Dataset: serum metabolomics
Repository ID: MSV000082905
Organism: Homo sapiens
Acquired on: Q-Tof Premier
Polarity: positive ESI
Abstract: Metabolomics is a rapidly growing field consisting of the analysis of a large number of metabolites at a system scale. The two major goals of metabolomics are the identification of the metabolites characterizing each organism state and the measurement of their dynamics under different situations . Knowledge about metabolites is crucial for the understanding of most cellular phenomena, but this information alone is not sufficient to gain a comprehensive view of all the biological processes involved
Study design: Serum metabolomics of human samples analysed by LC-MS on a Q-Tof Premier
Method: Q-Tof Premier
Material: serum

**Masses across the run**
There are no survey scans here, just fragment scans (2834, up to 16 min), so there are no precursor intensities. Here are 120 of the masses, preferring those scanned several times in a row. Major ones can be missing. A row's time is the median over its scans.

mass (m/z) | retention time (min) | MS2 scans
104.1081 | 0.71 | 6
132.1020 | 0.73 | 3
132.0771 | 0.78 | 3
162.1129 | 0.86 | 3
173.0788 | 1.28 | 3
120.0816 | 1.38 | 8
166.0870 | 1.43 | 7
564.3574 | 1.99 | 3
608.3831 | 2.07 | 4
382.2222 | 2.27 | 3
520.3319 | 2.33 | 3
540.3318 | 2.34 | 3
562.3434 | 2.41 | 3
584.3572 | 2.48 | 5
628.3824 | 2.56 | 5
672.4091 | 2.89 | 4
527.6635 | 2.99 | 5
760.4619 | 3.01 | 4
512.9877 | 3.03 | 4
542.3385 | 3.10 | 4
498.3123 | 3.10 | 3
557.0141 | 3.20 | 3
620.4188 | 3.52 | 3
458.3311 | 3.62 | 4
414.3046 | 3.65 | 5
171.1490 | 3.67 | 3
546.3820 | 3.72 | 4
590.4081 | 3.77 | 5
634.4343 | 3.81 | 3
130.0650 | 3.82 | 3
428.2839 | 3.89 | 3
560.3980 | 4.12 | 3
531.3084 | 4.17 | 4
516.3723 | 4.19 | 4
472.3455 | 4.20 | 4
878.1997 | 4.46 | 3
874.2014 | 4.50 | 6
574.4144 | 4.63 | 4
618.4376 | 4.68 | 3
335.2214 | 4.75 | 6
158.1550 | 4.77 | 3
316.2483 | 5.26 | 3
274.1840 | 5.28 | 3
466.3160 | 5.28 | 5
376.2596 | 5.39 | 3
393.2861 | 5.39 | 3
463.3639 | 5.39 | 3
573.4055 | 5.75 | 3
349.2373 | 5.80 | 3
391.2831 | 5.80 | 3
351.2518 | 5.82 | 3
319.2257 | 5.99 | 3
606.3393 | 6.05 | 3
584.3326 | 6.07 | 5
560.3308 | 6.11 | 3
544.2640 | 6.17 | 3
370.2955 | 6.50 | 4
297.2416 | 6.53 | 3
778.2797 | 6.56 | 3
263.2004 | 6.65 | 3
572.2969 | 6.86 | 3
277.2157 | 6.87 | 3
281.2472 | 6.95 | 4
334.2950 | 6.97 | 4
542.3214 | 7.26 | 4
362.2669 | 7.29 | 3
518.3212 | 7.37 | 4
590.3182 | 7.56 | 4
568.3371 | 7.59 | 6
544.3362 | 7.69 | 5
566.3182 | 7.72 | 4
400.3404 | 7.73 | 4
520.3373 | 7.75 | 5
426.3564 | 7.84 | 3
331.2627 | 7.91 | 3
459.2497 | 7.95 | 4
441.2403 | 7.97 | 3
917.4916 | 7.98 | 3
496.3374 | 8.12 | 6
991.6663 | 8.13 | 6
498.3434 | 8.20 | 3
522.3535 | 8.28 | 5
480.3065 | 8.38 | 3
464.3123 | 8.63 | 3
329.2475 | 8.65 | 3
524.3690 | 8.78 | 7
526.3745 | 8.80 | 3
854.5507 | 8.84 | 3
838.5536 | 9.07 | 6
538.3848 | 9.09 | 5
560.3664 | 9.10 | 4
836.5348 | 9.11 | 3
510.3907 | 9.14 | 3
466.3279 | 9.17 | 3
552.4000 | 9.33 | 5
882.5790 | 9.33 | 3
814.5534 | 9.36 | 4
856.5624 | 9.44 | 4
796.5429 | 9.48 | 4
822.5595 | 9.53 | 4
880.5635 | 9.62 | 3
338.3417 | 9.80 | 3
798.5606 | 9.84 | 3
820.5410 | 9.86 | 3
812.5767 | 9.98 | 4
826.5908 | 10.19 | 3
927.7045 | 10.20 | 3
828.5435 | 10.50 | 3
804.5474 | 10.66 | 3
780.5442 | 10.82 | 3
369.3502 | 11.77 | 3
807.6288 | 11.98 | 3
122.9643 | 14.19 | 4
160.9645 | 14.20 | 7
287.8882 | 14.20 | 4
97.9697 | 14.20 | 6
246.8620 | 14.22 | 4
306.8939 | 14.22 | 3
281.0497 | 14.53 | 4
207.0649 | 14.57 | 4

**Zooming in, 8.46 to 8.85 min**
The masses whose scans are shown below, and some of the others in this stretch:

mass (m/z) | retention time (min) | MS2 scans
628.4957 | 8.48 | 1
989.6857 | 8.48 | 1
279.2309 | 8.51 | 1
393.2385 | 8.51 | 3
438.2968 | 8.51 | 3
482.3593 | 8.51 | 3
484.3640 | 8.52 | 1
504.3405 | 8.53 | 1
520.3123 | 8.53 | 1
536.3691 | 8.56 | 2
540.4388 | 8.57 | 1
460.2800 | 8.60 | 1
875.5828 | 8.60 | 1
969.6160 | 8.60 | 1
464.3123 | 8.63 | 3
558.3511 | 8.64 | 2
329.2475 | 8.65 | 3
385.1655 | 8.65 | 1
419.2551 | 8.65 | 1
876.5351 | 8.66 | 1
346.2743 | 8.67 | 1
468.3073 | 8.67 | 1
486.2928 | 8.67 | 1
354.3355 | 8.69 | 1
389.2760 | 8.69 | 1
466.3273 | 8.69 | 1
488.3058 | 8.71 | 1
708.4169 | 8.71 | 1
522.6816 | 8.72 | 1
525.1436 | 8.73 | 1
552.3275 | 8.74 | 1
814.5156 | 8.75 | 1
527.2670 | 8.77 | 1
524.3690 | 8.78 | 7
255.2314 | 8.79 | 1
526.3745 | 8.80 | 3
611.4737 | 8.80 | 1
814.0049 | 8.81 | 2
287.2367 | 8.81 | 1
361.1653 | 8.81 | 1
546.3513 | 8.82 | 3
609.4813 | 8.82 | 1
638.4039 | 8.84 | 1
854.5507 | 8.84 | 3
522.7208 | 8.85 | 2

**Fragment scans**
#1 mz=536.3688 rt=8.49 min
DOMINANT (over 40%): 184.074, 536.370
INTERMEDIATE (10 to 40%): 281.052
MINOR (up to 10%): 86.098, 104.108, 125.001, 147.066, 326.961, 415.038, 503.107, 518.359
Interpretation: Lipid: LPC 19:1 (C27H54NO7P, [M+H]+). The chain is known only by its carbons and double bonds.

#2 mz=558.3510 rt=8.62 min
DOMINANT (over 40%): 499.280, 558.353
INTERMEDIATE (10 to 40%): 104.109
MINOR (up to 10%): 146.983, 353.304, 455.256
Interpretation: Elutes with scan 1, and the two masses fit one molecule, C27H54NO7P, as [M+H]+ there and [M+Na]+ here. Probably LPC 19:1, C27H54NO7P, as [M+Na]+. (p = 0.84)

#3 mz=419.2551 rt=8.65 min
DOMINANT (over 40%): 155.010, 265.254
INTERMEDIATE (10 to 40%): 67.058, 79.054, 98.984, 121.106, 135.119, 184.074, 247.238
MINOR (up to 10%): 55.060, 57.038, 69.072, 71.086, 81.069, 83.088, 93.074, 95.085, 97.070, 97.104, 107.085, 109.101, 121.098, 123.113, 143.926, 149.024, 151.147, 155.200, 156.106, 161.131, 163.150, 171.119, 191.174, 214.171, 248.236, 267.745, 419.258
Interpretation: Ion formula C21H40O6P+; adduct and structure open. (p = 0.95) Likely class: Glycerophospholipids.

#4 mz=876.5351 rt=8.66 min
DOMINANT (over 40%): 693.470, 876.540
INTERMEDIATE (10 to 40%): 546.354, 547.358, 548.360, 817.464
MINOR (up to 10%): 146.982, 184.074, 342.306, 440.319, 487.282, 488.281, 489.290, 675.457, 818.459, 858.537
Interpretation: Assigned ions: 858.537 C46H78NNaO10P+, 817.464 C43H71NaO11P+, 489.290 C28H41O7+. Likely formula C46H80NO11P ([M+Na]+, ion C46H80NNaO11P+). (p = 0.73).
Ranked candidates for C46H80NO11P [M+Na]+: CCC=CCC(O)C=CC1C2CC(OO2)C1CC=CCCCC(=O)OC(COC(=O)CCCCCCCC=CCCCCCCCC)COP(=O)([O-])OCC[N+](C)(C)C 0.12 | PC(18:4(6Z,9Z,12Z,15Z)/PGF1alpha), CCC=CCC=CCC=CCC=CCCCCC(=O)OCC(COP(=O)([O-])OCC[N+](C)(C)C)OC(=O)CCCCCCC1C(O)CC(O)C1C=CC(O)CCCCC 0.10 | CCCCCC=CCC=CCCCCCCCC(=O)OCC(COP(=O)([O-])OCC[N+](C)(C)C)OC(=O)CCCC=CCC1C(O)CC(=O)C1C=CC(O)CCCCC 0.08 | CCCCCC=CCC=CCCCCCCCC(=O)OCC(COP(=O)([O-])OCC[N+](C)(C)C)OC(=O)CCCC=CCC1C(=O)CC(O)C1C=CC(O)CCCCC 0.06 | other 0.64

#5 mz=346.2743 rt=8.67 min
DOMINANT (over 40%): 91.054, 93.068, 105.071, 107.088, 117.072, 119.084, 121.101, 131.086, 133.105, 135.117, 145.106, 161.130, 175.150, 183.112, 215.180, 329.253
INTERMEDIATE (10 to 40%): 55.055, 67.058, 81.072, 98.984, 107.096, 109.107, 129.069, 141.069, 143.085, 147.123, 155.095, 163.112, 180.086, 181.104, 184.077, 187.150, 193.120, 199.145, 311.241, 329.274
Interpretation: Peaks explained: 131.086 C10H11+, 121.101 C9H13+, 117.072 C9H9+. Ion formula C22H36NO2+; adduct and structure open.

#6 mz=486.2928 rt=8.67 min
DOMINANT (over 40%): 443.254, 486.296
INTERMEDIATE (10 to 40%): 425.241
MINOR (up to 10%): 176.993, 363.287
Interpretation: Probably LPE O-18:2, C23H46NO6P, as [M+Na]+. A better scan would help confirm this. (p = 0.80)

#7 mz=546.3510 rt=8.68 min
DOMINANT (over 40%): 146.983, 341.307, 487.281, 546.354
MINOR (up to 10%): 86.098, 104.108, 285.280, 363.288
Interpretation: Probably LPC 18:0, C26H54NO7P, as [M+Na]+. (p = 0.74)

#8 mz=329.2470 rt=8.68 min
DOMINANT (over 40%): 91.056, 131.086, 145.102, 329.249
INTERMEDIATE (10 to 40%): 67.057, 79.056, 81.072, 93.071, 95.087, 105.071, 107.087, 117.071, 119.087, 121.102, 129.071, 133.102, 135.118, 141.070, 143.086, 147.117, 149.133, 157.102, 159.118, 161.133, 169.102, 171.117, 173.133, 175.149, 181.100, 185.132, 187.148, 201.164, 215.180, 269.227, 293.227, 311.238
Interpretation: Fragments: 145.102 C11H13+, 133.102 C10H13+, 131.086 C10H11+, 119.087 C9H11+, 93.071 C7H9+, 91.056 C7H7+. C22H32O2, seen as [M+H]+: FA 22:6.

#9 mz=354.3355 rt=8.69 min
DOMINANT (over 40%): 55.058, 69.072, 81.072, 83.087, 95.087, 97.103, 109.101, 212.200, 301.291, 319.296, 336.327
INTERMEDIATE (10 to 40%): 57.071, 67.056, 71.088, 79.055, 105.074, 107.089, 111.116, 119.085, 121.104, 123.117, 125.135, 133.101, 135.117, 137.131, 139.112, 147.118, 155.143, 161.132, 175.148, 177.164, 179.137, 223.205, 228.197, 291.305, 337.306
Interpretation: Likely formula C22H43NO2 ([M+H]+, ion C22H44NO2+). (p = 0.75)

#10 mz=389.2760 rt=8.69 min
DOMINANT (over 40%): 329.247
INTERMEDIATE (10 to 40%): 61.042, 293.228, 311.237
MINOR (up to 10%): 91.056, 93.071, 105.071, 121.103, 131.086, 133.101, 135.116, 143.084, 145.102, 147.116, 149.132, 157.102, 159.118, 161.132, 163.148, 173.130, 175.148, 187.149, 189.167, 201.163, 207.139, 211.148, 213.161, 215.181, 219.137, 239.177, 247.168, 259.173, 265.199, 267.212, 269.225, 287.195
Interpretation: By mass alone: 159.118 C12H15+, 145.102 C11H13+, 131.086 C10H11+, 121.103 C9H13+.

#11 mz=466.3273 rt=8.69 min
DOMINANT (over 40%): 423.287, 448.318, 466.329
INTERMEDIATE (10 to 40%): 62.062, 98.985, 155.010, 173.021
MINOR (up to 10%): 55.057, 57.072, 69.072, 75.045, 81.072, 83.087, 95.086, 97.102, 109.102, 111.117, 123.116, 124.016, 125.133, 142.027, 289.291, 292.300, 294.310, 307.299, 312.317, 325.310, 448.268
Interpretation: Fragments: 448.318 C23H47NO5P+, 423.287 C21H44O6P+, 173.021 C3H10O6P+. Likely formula C23H48NO6P ([M+H]+, ion C23H49NO6P+). (p = 0.95) Likely class: Glycerophospholipids.

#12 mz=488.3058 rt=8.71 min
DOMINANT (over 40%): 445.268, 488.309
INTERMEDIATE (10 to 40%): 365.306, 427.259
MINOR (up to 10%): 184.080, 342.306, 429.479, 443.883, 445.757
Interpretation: Appears at about the same time as scan 11, and the two masses fit one molecule, C23H48NO6P, as [M+H]+ there and [M+Na]+ here. The ion is then C23H48NNaO6P+.

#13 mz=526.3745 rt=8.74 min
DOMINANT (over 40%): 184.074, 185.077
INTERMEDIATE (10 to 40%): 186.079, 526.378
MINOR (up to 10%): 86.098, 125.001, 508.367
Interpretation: Best ion formula, uncertain: C26H55NO7P+. The selected precursor is its M+2 isotope peak. (p = 0.78)

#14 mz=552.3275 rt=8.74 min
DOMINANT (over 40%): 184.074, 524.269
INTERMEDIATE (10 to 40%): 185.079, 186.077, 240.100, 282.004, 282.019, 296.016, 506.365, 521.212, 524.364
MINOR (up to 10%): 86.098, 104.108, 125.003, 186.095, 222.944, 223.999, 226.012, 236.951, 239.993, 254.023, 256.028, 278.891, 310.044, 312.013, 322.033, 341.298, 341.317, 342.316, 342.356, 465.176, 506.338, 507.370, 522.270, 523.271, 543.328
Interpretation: Assigned product ions: 240.100 C8H19NO5P+, 184.074 C5H15NO4P+, 86.098 C5H12N+. A weak lead: PC 18:1;O, C26H50NO9P, [M+H]+.

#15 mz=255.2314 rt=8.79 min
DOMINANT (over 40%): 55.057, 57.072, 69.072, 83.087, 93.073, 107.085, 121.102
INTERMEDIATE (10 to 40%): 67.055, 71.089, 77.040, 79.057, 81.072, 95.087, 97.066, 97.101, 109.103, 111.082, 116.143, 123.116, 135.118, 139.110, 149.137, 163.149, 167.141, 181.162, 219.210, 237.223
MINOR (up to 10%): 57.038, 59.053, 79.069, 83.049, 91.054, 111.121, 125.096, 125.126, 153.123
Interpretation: Best ion formula, uncertain: C16H31O2+. The call may need more than this one scan. Much of the strong signal is not assigned to this ion.

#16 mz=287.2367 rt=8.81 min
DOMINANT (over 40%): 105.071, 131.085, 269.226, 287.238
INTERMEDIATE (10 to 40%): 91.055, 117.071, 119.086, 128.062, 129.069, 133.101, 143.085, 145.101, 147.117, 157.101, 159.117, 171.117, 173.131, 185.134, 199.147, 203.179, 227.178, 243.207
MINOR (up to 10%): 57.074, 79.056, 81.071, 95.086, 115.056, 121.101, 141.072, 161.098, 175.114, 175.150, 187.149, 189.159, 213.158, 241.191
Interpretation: Ion formula C20H31O+; adduct and structure open. (p = 1.00)

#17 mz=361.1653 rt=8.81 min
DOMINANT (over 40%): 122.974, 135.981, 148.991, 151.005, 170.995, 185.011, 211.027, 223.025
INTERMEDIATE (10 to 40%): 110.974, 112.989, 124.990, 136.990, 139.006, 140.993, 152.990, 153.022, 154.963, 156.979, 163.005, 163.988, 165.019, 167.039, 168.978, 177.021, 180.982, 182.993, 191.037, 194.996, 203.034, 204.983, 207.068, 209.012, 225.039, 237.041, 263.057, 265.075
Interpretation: Likely metal adduct ion. (p = 0.51)

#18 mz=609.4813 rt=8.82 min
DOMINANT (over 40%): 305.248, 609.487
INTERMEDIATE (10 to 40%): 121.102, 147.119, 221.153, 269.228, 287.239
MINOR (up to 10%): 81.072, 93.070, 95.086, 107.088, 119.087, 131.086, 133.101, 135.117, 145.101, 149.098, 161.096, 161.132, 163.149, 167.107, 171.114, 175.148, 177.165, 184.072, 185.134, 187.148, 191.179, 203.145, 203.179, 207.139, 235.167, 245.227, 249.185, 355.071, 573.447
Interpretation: Ranked ion formulas (unconfirmed): C35H65N2O6+ 0.13. By mass alone: 163.149 C12H19+, 147.119 C11H15+, 131.086 C10H11+, 121.102 C9H13+, 95.086 C7H11+.

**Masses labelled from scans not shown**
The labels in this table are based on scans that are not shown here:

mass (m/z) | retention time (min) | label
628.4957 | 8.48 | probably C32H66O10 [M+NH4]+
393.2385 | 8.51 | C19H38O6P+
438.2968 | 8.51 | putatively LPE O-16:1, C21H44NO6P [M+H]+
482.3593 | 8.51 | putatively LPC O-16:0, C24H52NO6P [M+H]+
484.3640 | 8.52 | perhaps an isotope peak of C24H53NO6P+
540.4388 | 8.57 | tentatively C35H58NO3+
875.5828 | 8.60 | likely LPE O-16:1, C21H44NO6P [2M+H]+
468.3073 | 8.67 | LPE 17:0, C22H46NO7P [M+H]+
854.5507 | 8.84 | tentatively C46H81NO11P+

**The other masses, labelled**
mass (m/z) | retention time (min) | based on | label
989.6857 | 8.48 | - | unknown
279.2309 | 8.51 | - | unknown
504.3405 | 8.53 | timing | probably [M+Na]+ of the molecule that gives 482.3593 (putatively LPC O-16:0)
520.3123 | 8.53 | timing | probably [M+K]+ of the molecule that gives 482.3593 (putatively LPC O-16:0)
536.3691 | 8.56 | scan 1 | LPC 19:1, C27H54NO7P [M+H]+
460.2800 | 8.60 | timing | probably [M+Na]+ of the molecule that gives 875.5828 (likely LPE O-16:1)
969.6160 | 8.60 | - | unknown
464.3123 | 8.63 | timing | probably [M+H]+ of the molecule that gives 486.2928 (likely LPE O-18:2)
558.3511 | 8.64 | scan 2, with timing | probably [M+Na]+ of the molecule that gives 536.3691 (LPC 19:1)
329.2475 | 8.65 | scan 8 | putatively FA 22:6, C22H32O2 [M+H]+
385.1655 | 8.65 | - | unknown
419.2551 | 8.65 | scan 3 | C21H40O6P+
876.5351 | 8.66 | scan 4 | probably C46H80NO11P [M+Na]+
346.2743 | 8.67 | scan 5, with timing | probably [M+NH4]+ of the molecule that gives 329.2475 (putatively FA 22:6)
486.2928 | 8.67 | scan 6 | likely LPE O-18:2, C23H46NO6P [M+Na]+
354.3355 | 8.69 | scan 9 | probably C22H43NO2 [M+H]+
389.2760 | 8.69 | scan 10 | unknown
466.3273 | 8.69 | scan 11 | probably C23H48NO6P [M+H]+
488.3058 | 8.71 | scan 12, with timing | probably [M+Na]+ of the molecule that gives 466.3273 (C23H48NO6P)
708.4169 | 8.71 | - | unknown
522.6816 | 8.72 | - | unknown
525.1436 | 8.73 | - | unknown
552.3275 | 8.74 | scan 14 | tentatively PC 18:1;O, C26H50NO9P [M+H]+
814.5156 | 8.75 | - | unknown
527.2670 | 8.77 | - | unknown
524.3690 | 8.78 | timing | probably [M+H]+ of the molecule that gives 546.3513 (likely LPC 18:0)
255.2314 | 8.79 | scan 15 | tentatively C16H31O2+ (the spectrum may be mixed)
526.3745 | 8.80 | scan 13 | perhaps an isotope peak of C26H55NO7P+
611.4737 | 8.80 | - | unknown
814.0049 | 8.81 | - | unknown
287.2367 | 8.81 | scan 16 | C20H31O+
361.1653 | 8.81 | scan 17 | probably a metal adduct ion
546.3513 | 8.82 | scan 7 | likely LPC 18:0, C26H54NO7P [M+Na]+
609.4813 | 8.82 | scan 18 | unknown
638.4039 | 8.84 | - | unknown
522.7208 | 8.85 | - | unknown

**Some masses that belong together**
- At 8.51 min, 3 masses probably come from one molecule, putatively LPC O-16:0 (C24H52NO6P): 482.3593 [M+H]+, 504.3405 [M+Na]+ and 520.3123 [M+K]+.
- At 8.56 min, 2 masses probably come from one molecule, LPC 19:1 (C27H54NO7P): 536.3691 [M+H]+ and 558.3511 [M+Na]+.
- At 8.60 min, 2 masses probably come from one molecule, likely LPE O-16:1 (C21H44NO6P): 875.5828 [2M+H]+ and 460.2800 [M+Na]+.
- At 8.65 min, 2 masses probably come from one molecule, putatively FA 22:6 (C22H32O2): 329.2475 [M+H]+ and 346.2743 [M+NH4]+.
- At 8.67 min, 2 masses probably come from one molecule, likely LPE O-18:2 (C23H46NO6P): 486.2928 [M+Na]+ and 464.3123 [M+H]+.
- At 8.69 min, 2 masses probably come from one molecule, C23H48NO6P: 466.3273 [M+H]+ and 488.3058 [M+Na]+.
- At 8.82 min, 2 masses probably come from one molecule, likely LPC 18:0 (C26H54NO7P): 546.3513 [M+Na]+ and 524.3690 [M+H]+.